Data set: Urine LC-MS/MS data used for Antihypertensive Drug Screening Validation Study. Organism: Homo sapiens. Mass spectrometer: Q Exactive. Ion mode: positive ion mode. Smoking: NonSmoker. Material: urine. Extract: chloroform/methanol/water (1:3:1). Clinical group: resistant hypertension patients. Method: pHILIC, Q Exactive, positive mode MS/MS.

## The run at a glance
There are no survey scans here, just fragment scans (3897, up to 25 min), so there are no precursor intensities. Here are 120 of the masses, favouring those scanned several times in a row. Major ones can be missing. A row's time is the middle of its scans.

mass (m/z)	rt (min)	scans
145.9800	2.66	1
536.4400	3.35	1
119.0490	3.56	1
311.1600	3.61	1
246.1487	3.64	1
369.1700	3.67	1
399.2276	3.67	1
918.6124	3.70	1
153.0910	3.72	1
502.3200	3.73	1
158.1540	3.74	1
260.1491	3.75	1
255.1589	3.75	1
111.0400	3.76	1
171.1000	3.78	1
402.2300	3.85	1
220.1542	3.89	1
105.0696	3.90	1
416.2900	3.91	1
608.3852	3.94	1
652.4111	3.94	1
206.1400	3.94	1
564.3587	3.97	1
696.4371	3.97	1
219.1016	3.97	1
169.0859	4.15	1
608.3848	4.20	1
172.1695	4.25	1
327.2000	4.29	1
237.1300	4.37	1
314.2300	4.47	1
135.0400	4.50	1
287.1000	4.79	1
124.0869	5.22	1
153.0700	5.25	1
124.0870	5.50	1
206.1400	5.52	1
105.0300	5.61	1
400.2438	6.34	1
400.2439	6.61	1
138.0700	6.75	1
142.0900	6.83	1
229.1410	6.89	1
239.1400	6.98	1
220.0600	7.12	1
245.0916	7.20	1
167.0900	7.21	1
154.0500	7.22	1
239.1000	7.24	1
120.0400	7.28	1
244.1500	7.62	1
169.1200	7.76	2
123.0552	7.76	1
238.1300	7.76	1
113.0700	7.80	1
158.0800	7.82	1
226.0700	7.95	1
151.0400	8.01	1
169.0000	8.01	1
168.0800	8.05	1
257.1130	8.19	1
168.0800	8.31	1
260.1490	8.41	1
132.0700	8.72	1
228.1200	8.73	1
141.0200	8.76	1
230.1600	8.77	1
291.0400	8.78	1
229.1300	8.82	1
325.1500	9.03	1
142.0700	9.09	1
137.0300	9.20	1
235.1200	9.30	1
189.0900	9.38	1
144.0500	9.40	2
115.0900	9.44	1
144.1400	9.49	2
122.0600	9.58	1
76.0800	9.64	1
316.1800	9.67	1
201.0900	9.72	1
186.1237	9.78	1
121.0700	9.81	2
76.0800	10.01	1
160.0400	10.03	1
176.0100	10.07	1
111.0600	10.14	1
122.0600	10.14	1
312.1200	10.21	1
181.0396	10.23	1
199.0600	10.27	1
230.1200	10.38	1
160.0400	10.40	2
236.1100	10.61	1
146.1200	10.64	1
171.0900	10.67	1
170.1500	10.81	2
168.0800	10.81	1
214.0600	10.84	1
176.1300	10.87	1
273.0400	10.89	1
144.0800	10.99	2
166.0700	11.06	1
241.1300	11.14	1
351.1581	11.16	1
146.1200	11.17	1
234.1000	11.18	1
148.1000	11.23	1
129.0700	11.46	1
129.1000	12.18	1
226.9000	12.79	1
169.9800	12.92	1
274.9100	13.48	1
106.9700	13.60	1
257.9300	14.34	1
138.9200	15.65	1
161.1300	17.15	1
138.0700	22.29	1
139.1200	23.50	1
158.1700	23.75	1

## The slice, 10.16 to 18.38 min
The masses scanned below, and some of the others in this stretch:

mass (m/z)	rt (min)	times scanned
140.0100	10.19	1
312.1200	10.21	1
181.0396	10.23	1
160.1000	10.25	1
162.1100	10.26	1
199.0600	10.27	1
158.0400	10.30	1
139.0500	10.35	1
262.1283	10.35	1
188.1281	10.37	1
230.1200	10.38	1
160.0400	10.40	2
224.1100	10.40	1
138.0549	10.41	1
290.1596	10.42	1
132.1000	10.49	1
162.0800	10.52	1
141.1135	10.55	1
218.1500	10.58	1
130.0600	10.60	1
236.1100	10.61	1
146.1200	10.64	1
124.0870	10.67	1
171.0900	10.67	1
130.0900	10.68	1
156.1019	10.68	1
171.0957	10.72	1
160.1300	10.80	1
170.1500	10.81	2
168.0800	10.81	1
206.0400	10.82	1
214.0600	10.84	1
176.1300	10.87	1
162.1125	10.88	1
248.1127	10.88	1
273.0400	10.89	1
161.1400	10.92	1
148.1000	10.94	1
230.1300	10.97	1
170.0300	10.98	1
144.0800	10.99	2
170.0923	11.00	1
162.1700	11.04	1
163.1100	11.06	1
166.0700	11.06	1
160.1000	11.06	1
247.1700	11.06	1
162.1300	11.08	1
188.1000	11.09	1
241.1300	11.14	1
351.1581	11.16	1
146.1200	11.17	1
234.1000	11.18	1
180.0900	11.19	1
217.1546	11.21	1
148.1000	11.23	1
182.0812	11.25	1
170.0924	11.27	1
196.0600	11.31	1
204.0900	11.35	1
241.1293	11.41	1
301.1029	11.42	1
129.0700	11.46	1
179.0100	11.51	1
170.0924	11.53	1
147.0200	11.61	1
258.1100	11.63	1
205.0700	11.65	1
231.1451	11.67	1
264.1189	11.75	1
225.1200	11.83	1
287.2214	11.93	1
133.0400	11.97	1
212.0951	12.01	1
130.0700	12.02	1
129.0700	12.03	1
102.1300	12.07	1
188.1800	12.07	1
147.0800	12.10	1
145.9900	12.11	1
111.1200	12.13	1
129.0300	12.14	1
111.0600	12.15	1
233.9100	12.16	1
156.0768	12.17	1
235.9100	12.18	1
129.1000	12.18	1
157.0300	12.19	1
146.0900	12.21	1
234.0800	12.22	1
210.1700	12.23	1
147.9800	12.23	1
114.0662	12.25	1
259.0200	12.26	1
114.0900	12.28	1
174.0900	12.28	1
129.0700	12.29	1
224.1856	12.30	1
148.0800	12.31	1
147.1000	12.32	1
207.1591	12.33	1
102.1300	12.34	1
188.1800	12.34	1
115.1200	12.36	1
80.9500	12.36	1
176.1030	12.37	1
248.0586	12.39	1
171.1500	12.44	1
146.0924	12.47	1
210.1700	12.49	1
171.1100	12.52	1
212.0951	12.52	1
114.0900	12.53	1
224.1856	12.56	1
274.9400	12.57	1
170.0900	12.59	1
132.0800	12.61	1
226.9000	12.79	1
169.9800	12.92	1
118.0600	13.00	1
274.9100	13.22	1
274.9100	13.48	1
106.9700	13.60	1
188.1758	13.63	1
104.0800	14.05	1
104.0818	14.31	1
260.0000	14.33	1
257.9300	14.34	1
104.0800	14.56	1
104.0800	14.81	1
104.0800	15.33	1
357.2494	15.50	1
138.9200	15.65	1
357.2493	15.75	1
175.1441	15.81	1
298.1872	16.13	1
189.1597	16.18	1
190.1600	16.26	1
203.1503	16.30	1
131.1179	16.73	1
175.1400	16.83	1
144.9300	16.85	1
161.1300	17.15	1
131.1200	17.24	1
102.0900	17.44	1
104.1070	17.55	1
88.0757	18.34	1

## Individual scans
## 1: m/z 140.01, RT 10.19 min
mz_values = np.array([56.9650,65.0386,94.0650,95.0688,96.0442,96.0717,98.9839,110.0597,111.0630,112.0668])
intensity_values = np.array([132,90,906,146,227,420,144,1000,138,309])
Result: Formula: undetermined. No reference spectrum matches.

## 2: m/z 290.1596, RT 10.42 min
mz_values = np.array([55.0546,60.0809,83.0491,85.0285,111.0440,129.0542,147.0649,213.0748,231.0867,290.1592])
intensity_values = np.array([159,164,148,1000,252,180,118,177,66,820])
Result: CAR 6:1;O2, C13H23NO6, [M+H]+ (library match).
Peaks:
55.0546: C4H7+
60.0809: C3H10N+
83.0491: C5H7O+
85.0285: C4H5O2+
111.0440: C6H7O2+
129.0542: C6H9O3+
213.0748: C10H13O5+
231.0867: C10H15O6+ (C3H9N lost)
290.1592: C13H24NO6+ (precursor)

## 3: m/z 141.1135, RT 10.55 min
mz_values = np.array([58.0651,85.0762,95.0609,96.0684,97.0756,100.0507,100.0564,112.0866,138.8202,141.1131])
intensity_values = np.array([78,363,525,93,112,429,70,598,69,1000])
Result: By mass alone: 112.0866 C5H10N3+, 97.0756 C5H9N2+, 95.0609 C5H7N2+, 85.0762 C4H9N2+, 58.0651 C3H8N+. Formula: undetermined. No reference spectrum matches.

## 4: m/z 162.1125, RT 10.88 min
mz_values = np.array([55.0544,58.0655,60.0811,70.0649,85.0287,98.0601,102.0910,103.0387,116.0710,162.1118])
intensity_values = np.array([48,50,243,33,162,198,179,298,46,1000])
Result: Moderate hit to Carnitine, C[N+](C)(C)CC(O)CC(=O)[O-]; C7H15NO3 as [M+H]+. The formula is firmer than the structure.
Peaks:
58.0655: C3H8N+
60.0811: C3H10N+
85.0287: C4H5O2+
102.0910: C5H12NO+ (C2H4O2 lost)
103.0387: C4H7O3+ (C3H9N lost)
162.1118: C7H16NO3+ (precursor)

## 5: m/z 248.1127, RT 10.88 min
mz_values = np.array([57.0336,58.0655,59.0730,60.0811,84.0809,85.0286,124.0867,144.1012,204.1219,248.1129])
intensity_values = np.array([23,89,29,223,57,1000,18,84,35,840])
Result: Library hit: Malonylcarnitine; C10H17NO6; [M+H]+; C[N+](C)(C)CC(CC(=O)[O-])OC(=O)CC(=O)O. In shorthand, CAR 3:1;O2.
Peaks:
57.0336: C3H5O+
58.0655: C3H8N+ dimethyliminium
60.0811: C3H10N+ protonated trimethylamine
85.0286: C4H5O2+ acylcarnitine marker
144.1012: C7H14NO2+ (piece *C(CC(=O)[O-])C[N+](C)(C)C)
248.1129: C10H18NO6+ (precursor)

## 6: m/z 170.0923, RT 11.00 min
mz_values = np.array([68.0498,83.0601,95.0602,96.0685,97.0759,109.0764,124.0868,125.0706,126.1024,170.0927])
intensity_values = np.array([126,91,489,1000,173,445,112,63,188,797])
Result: Neutral formula C7H11N3O2 ([M+H]+); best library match 3-methylhistidine, SMILES Cn1cncc1CC(N)C(=O)O. The spectrum does not separate it from 1-Methyl-L-histidine (Cn1cnc(CC(N)C(=O)O)c1).
Peaks:
68.0498: C4H6N+
83.0601: C4H7N2+ (C3H5NO2 lost)
95.0602: C5H7N2+ (C2H5NO2 lost)
97.0759: C5H9N2+ (C2H3NO2 lost)
109.0764: C6H9N2+ (CH3NO2 lost)
125.0706: C6H9N2O+ (CH3NO lost)
126.1024: C6H12N3+ (CO2 lost)
170.0927: C7H12N3O2+ (precursor)

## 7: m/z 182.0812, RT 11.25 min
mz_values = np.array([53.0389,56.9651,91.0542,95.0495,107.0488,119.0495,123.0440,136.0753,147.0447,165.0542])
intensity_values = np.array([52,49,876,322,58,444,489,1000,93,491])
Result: [M+H]+, C9H11NO3, c1(O)ccc(CC(N)C(=O)O)cc1, Tyrosine [level 2].
Peaks:
53.0389: C4H5+
91.0542: C7H7+ (C2H5NO3 lost)
95.0495: C6H7O+ (C3H5NO2 lost)
107.0488: C7H7O+ (C2H5NO2 lost)
119.0495: C8H7O+ (CH5NO2 lost)
123.0440: C7H7O2+ (C2H5NO lost)
136.0753: C8H10NO+ (CH2O2 lost)
147.0447: C9H7O2+ (H2O + NH3 lost)
165.0542: C9H9O3+ (NH3 lost)

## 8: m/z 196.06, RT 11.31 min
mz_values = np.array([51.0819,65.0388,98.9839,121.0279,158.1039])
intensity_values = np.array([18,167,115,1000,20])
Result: By mass alone: 65.0388 C5H5+. Formula: undetermined. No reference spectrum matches.

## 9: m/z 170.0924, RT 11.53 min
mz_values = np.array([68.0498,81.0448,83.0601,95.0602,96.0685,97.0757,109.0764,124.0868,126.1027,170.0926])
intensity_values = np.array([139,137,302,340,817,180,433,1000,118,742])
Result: Level 2: 1-Methyl-L-histidine | C7H11N3O2 | [M+H]+ | n1(C)cnc(CC(N)C(=O)O)c1.
Peaks:
68.0498: C4H6N+
81.0448: C4H5N2+ (piece *c1cn(C)cn1)
83.0601: C4H7N2+ (piece *c1cn(C)cn1)
95.0602: C5H7N2+ (piece *Cc1cn(C)cn1)
97.0757: C5H9N2+ (piece *Cc1cn(C)cn1)
109.0764: C6H9N2+ (CH3NO2 lost)
124.0868: C6H10N3+ (CH2O2 lost)
126.1027: C6H12N3+ (CO2 lost)
170.0926: C7H12N3O2+ (precursor)

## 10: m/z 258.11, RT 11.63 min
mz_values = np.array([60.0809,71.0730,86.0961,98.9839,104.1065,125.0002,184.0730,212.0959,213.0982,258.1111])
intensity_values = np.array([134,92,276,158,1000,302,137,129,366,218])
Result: C8H20NO6P, seen as [M+H]+. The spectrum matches Glycero-3-phosphocholine, C[N+](C)(C)CCOP(=O)([O-])OCC(O)CO (MSI level 2).
Peaks:
60.0809: C3H10N+
86.0961: C5H12N+
98.9839: H4O4P+
104.1065: C5H14NO+
125.0002: C2H6O4P+
184.0730: C5H15NO4P+ (C3H6O2 lost)
258.1111: C8H21NO6P+ (precursor)

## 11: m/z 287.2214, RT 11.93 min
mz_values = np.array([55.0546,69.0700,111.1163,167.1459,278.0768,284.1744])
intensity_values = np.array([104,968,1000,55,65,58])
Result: By mass alone: 111.1163 C8H15+, 69.0700 C5H9+, 55.0546 C4H7+. Formula: undetermined. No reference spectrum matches.

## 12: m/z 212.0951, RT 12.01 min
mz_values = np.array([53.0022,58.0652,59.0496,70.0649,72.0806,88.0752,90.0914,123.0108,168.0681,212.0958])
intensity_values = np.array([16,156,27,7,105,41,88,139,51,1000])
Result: By mass alone: 90.0914 C4H12NO+, 88.0752 C4H10NO+, 72.0806 C4H10N+, 59.0496 C3H7O+, 58.0652 C3H8N+. Formula: undetermined. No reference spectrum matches.

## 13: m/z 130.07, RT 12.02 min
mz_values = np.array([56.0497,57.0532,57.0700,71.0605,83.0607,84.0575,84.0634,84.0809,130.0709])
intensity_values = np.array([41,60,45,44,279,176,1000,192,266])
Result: By mass alone: 84.0809 C5H10N+. Formula: undetermined. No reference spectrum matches.

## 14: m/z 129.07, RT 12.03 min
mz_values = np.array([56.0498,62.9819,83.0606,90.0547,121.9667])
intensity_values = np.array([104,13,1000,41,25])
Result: Formula: undetermined. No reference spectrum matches.

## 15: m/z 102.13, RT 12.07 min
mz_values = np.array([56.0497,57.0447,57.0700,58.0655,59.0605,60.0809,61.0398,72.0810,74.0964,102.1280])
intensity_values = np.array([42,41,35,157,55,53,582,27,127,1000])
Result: By mass alone: 58.0655 C3H8N+. Formula: undetermined. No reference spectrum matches.

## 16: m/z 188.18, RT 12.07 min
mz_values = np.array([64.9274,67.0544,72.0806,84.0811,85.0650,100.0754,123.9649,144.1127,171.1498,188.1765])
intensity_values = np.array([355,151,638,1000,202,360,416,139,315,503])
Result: Formula: undetermined. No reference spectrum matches.

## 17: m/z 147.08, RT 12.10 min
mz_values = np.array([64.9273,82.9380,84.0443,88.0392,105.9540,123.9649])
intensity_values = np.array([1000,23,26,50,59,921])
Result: Reads as inorganic or metal-containing ion. Confidence 0.80.

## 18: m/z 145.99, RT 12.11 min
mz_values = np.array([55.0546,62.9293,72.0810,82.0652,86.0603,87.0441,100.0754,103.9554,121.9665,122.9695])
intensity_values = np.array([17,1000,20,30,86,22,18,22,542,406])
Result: Reads as inorganic or metal-containing ion. Confidence 0.80.

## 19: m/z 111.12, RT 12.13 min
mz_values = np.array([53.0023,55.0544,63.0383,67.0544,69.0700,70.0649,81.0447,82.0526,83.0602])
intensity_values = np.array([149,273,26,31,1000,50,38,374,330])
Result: Formula: undetermined. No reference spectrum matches.

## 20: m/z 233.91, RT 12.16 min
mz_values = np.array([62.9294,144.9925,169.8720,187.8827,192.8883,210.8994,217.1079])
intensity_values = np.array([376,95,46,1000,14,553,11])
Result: Reads as inorganic or metal-containing ion. Confidence 0.80.

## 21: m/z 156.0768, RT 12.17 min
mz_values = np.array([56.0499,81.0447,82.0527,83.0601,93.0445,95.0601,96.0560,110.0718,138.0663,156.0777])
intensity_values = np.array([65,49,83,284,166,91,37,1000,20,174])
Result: Neutral formula C6H9N3O2 ([M+H]+); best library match histidine, SMILES NC(Cc1cnc[nH]1)C(=O)O.
Peaks:
56.0499: C3H6N+
81.0447: C4H5N2+ (piece *Cc1cnc[nH]1)
83.0601: C4H7N2+ (piece *Cc1cnc[nH]1)
93.0445: C5H5N2+ (CH5NO2 lost)
95.0601: C5H7N2+ (CH3NO2 lost)
110.0718: C5H8N3+ histidine immonium
156.0777: C6H10N3O2+ (precursor)

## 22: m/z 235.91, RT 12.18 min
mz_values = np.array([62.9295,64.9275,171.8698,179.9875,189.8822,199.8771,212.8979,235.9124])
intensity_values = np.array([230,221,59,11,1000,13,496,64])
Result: Reads as inorganic or metal-containing ion. Confidence 0.80.

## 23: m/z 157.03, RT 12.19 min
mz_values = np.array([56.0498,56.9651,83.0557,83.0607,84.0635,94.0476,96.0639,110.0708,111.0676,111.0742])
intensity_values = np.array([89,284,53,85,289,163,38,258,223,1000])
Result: By mass alone: 83.0607 C4H7N2+. Formula: undetermined. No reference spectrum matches.

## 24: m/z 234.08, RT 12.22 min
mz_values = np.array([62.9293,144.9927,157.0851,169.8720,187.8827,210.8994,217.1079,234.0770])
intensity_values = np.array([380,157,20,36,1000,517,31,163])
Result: Reads as inorganic or metal-containing ion. Confidence 0.80.

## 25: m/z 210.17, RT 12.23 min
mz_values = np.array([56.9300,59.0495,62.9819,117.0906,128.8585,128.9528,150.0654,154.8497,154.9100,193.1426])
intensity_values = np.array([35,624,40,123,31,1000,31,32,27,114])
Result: Formula: undetermined. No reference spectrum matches.

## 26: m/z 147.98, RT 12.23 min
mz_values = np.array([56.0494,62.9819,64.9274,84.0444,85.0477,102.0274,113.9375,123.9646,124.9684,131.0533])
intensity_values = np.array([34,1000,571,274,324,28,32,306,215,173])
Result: Reads as inorganic or metal-containing ion. This scan alone may not settle the call. Confidence 0.78.

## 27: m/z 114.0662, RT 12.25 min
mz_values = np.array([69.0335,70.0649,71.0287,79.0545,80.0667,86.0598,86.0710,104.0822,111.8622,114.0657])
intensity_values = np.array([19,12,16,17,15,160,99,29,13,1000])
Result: By mass alone: 86.0710 C3H8N3+, 86.0598 C4H8NO+, 70.0649 C4H8N+, 69.0335 C4H5O+. Formula: undetermined. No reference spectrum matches.

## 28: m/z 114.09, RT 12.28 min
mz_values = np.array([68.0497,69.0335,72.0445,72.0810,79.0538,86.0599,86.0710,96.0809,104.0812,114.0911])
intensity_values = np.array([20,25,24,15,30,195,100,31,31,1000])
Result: By mass alone: 96.0809 C6H10N+, 86.0710 C3H8N3+, 86.0599 C4H8NO+, 72.0810 C4H10N+, 72.0445 C3H6NO+, 69.0335 C4H5O+, 68.0497 C4H6N+. Formula: undetermined. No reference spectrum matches.

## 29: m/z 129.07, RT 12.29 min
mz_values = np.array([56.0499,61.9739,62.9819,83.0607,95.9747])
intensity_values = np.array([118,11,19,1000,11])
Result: Formula: undetermined. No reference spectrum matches.

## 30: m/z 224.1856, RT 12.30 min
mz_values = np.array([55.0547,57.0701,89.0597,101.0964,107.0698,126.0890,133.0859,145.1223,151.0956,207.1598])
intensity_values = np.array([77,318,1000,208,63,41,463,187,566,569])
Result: By mass alone: 107.0698 C4H11O3+. Formula: undetermined. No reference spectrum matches.

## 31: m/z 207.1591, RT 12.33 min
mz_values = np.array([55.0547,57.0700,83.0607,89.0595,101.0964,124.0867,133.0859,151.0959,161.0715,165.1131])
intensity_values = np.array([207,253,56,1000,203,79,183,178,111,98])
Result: By mass alone: 165.1131 C8H13N4+, 133.0859 C6H13O3+, 124.0867 C6H10N3+, 101.0964 C6H13O+, 89.0595 C4H9O2+, 83.0607 C4H7N2+, 57.0700 C4H9+. Formula: undetermined. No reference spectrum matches.

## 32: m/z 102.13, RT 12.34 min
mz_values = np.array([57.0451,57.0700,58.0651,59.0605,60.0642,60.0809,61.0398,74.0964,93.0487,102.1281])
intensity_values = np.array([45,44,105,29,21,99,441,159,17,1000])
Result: Formula: undetermined. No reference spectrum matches.

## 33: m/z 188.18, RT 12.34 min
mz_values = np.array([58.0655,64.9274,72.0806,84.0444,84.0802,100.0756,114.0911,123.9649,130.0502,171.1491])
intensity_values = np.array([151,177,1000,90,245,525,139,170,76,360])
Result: Formula: undetermined. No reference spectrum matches.

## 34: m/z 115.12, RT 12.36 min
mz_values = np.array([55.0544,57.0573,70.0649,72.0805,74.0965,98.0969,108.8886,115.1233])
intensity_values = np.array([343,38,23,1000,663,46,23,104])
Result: Formula: undetermined. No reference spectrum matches.

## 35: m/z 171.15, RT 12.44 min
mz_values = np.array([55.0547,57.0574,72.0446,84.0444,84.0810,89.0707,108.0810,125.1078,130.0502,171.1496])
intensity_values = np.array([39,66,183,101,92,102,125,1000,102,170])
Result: By mass alone: 125.1078 C7H13N2+, 89.0707 C3H9N2O+, 84.0810 C5H10N+, 84.0444 C4H6NO+, 72.0446 C3H6NO+. Formula: undetermined. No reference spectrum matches.

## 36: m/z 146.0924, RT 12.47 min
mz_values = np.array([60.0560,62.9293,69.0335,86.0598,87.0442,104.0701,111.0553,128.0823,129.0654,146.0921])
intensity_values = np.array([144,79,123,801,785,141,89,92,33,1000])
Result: 4-guanidinobutanoic acid, C5H11N3O2, [M+H]+, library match (level 2). SMILES N=C(N)NCCCC(=O)O.
Peaks:
69.0335: C4H5O+ (CH7N3O lost)
86.0598: C4H8NO+ (CH4N2O lost)
87.0442: C4H7O2+ (piece *CCCC(=O)O)
104.0701: C4H10NO2+ (CH2N2 lost)
111.0553: C5H7N2O+ (H2O + NH3 lost)
128.0823: C5H10N3O+ (H2O lost)
129.0654: C5H9N2O2+ (NH3 lost)
146.0921: C5H12N3O2+ (precursor)

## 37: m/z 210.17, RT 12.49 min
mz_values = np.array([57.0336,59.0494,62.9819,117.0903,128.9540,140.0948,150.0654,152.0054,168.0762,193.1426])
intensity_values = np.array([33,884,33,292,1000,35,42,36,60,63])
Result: Formula: undetermined. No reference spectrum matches.

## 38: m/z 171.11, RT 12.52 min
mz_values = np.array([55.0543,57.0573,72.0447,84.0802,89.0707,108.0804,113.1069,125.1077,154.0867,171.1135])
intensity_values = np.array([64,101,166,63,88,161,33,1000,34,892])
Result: By mass alone: 89.0707 C3H9N2O+. Formula: undetermined. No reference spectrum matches.

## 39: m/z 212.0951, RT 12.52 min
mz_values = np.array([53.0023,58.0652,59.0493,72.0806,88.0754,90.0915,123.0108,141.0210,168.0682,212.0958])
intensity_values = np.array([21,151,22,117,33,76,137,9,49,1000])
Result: By mass alone: 90.0915 C4H12NO+, 88.0754 C4H10NO+, 72.0806 C4H10N+, 59.0493 C3H7O+, 58.0652 C3H8N+. Formula: undetermined. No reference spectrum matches.

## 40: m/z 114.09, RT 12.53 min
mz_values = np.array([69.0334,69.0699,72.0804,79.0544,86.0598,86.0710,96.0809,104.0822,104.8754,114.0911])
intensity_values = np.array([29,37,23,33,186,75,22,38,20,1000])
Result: By mass alone: 96.0809 C6H10N+, 86.0710 C3H8N3+, 86.0598 C4H8NO+, 72.0804 C4H10N+, 69.0699 C5H9+, 69.0334 C4H5O+. Formula: undetermined. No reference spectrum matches.

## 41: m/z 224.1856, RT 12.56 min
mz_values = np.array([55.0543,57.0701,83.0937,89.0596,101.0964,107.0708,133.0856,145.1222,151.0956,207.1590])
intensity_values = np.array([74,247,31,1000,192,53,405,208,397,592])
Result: By mass alone: 107.0708 C4H11O3+. Formula: undetermined. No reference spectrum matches.

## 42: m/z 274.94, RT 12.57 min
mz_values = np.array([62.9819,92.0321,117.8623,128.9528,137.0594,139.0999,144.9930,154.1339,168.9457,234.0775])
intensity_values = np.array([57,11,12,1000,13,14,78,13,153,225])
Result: Reads as inorganic or metal-containing ion. Confidence 0.80.

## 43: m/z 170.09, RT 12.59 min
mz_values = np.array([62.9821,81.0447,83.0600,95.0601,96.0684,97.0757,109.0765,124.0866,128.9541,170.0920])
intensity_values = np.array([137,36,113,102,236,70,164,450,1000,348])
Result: Formula: undetermined. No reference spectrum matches.

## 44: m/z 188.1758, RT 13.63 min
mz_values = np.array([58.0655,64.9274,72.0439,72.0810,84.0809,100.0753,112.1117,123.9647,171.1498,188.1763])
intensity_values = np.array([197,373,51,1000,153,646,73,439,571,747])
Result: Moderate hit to N1-Acetylspermidine, CC(=O)NCCCNCCCCN; C9H21N3O as [M+H]+. The formula is firmer than the structure.
Peaks:
58.0655: C3H8N+
72.0439: C3H6NO+
72.0810: C4H10N+
84.0809: C5H10N+
100.0753: C5H10NO+ (C4H12N2 lost)
112.1117: C7H14N+ (C2H8N2O lost)
171.1498: C9H19N2O+ (NH3 lost)
188.1763: C9H22N3O+ (precursor)

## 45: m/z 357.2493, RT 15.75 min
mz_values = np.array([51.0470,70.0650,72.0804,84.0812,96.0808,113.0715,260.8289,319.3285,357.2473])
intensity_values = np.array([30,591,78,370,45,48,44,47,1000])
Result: By mass alone: 113.0715 C5H9N2O+, 96.0808 C6H10N+, 84.0812 C5H10N+, 72.0804 C4H10N+, 70.0650 C4H8N+. Formula: undetermined. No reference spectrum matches.

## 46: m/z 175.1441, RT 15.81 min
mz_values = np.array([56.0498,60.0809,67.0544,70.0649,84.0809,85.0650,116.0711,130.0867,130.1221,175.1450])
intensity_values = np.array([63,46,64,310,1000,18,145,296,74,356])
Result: [M+H]+ of C8H18N2O2. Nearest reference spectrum N6,N6-Dimethyllysine, CN(C)CCCCC(N)C(=O)O; the fit is partial, so an isomer is as likely.
Peaks:
56.0498: C3H6N+
67.0544: C5H7+
84.0809: C5H10N+ (C3H9NO2 lost)
85.0650: C5H9O+ (C3H10N2O lost)
130.0867: C6H12NO2+ (C2H7N lost)
130.1221: C7H16NO+ (CH3NO lost)
175.1450: C8H19N2O2+ (precursor)

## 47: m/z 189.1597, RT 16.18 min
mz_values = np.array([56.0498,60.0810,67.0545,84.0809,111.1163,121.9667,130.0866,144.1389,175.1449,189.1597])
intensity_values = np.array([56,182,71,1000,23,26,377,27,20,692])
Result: [M+H]+, C9H20N2O2, C(CCCC(N)C(=O)[O-])[N+](C)(C)C, Nepsilon,nepsilon,nepsilon-trimethyllysine [level 2].
Peaks:
56.0498: C3H6N+
60.0810: C3H10N+ protonated trimethylamine
67.0545: C5H7+
84.0809: C5H10N+
130.0866: C6H12NO2+ (C3H9N lost)
144.1389: C8H18NO+ (CH3NO lost)
189.1597: C9H21N2O2+ (precursor)

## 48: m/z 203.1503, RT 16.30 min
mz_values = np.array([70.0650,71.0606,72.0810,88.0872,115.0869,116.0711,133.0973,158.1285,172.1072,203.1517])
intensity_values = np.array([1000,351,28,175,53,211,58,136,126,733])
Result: Symmetric dimethylarginine, C8H18N4O2, [M+H]+, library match (level 2). SMILES CN=C(NC)NCCCC(N)C(=O)O.
Peaks:
70.0650: C4H8N+
71.0606: C3H7N2+
72.0810: C4H10N+
88.0872: C3H10N3+
115.0869: C5H11N2O+ (C3H8N2O lost)
116.0711: C5H10NO2+ (piece *CCCC(N)C(=O)O)
133.0973: C5H13N2O2+ (piece *NCCCC(N)C(=O)O)
158.1285: C7H16N3O+ (CH3NO lost)
172.1072: C7H14N3O2+ (CH5N lost)
203.1517: C8H19N4O2+ (precursor)

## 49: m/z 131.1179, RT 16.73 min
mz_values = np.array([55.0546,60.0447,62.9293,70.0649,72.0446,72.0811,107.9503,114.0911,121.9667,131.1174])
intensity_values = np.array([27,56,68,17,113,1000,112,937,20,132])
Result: C6H14N2O, seen as [M+H]+. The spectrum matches N-acetylputrescine, CC(=O)NCCCCN (MSI level 2).
Peaks:
55.0546: C4H7+ (C2H8N2O lost)
60.0447: C2H6NO+ (C4H9N lost)
72.0446: C3H6NO+ (C3H9N lost)
72.0811: C4H10N+ (piece *CCCCN)
114.0911: C6H12NO+ (NH3 lost)
131.1174: C6H15N2O+ (precursor)

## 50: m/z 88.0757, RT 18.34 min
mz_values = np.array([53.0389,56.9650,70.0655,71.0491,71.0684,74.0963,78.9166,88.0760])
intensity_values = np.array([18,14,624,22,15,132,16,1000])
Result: By mass alone: 70.0655 C4H8N+. Formula: undetermined. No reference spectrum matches.

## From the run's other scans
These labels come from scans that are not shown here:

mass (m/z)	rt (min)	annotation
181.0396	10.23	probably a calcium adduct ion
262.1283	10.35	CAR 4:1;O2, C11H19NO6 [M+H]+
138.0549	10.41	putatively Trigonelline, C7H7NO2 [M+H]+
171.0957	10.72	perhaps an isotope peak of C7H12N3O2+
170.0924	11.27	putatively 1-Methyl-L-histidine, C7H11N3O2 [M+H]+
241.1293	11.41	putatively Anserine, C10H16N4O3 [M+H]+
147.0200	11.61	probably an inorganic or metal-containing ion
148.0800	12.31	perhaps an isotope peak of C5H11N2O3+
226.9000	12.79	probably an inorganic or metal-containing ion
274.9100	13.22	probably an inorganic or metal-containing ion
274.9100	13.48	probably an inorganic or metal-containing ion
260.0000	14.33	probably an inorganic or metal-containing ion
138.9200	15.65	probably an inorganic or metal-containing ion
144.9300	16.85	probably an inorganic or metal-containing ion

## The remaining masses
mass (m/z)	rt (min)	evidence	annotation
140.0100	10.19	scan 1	unknown
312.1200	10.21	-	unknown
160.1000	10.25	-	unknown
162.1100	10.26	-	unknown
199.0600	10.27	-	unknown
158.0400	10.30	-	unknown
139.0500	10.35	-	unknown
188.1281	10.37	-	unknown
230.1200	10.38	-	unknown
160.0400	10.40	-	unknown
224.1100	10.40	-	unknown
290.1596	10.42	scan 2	putatively CAR 6:1;O2, C13H23NO6 [M+H]+
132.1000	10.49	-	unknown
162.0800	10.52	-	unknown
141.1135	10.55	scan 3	unknown
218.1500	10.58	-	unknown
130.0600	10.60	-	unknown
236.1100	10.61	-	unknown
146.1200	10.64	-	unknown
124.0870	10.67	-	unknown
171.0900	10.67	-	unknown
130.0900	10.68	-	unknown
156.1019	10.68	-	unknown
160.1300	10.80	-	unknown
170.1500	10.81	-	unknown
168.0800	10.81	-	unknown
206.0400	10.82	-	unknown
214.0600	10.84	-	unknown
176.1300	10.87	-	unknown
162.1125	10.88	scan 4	tentatively Carnitine or an isomer, C7H15NO3 [M+H]+
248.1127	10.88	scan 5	putatively Malonylcarnitine, C10H17NO6 [M+H]+
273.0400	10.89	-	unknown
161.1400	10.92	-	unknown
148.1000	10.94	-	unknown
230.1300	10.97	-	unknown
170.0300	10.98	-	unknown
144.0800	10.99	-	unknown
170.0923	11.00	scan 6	putatively 3-methylhistidine or an isomer, C7H11N3O2 [M+H]+
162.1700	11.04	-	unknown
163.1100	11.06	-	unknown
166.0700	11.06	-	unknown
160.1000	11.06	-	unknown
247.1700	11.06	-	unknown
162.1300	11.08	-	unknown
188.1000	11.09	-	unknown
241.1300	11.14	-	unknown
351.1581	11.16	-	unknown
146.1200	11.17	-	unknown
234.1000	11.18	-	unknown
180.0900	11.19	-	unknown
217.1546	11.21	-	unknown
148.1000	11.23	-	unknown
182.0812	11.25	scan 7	putatively Tyrosine, C9H11NO3 [M+H]+
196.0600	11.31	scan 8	unknown
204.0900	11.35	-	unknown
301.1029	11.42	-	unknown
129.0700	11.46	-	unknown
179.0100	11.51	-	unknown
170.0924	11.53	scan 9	putatively 1-Methyl-L-histidine, C7H11N3O2 [M+H]+
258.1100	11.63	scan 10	putatively Glycero-3-phosphocholine, C8H20NO6P [M+H]+
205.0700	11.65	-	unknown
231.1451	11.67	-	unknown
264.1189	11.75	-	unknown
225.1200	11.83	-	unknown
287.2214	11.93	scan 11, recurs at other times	unknown (perhaps background, or a peak's tail)
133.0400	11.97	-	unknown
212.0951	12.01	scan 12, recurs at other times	unknown (perhaps background, or a peak's tail)
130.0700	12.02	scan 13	unknown
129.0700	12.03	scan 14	unknown
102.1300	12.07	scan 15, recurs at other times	unknown (perhaps background, or a peak's tail)
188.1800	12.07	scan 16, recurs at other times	unknown (perhaps background, or a peak's tail)
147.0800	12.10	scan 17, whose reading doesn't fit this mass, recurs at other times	unknown (perhaps background, or a peak's tail)
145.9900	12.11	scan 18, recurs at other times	probably an inorganic or metal-containing ion (perhaps background, or a peak's tail)
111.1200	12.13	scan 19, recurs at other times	unknown (perhaps background, or a peak's tail)
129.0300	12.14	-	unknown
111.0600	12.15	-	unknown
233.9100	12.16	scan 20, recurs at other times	probably an inorganic or metal-containing ion (perhaps background, or a peak's tail)
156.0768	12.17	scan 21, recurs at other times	putatively histidine, C6H9N3O2 [M+H]+ (perhaps background, or a peak's tail)
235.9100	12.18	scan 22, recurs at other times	probably an inorganic or metal-containing ion (perhaps background, or a peak's tail)
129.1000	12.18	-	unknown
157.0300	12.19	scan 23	unknown
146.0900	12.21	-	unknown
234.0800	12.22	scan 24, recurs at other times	probably an inorganic or metal-containing ion (perhaps background, or a peak's tail)
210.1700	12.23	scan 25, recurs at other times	unknown (perhaps background, or a peak's tail)
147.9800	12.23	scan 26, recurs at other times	probably an inorganic or metal-containing ion (perhaps background, or a peak's tail)
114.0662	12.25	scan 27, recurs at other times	unknown (perhaps background, or a peak's tail)
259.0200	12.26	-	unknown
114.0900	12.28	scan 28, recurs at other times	unknown (perhaps background, or a peak's tail)
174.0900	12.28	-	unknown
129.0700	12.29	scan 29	unknown
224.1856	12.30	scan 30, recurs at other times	unknown (perhaps background, or a peak's tail)
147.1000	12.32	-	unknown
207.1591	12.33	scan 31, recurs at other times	unknown (perhaps background, or a peak's tail)
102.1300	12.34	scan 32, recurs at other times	unknown (perhaps background, or a peak's tail)
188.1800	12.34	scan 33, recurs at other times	unknown (perhaps background, or a peak's tail)
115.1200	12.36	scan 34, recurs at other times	unknown (perhaps background, or a peak's tail)
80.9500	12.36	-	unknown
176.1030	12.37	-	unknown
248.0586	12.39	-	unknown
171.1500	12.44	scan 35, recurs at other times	unknown (perhaps background, or a peak's tail)
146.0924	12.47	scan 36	putatively 4-guanidinobutanoic acid, C5H11N3O2 [M+H]+
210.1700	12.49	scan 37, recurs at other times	unknown (perhaps background, or a peak's tail)
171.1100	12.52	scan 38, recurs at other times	unknown (perhaps background, or a peak's tail)
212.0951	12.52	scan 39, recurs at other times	unknown (perhaps background, or a peak's tail)
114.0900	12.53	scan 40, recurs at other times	unknown (perhaps background, or a peak's tail)
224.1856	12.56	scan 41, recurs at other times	unknown (perhaps background, or a peak's tail)
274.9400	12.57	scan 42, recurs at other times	probably an inorganic or metal-containing ion (perhaps background, or a peak's tail)
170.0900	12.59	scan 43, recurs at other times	unknown (perhaps background, or a peak's tail)
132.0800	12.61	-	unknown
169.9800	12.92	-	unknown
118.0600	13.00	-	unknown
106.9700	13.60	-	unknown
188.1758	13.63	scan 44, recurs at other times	tentatively N1-Acetylspermidine or an isomer, C9H21N3O [M+H]+ (perhaps background, or a peak's tail)
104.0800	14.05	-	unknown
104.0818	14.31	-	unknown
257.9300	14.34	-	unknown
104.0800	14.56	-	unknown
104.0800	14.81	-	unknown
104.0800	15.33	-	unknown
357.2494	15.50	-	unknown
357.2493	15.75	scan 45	unknown
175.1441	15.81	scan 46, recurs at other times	tentatively N6,N6-Dimethyllysine or an isomer, C8H18N2O2 [M+H]+ (perhaps background, or a peak's tail)
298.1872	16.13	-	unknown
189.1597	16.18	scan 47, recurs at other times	putatively Nepsilon,nepsilon,nepsilon-trimethyllysine, C9H20N2O2 [M+H]+ (perhaps background, or a peak's tail)
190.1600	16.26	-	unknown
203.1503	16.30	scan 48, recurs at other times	putatively Symmetric dimethylarginine, C8H18N4O2 [M+H]+ (perhaps background, or a peak's tail)
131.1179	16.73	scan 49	putatively N-acetylputrescine, C6H14N2O [M+H]+
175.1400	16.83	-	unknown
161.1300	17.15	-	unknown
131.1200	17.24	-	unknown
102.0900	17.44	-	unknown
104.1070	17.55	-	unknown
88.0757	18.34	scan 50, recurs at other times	unknown (perhaps background, or a peak's tail)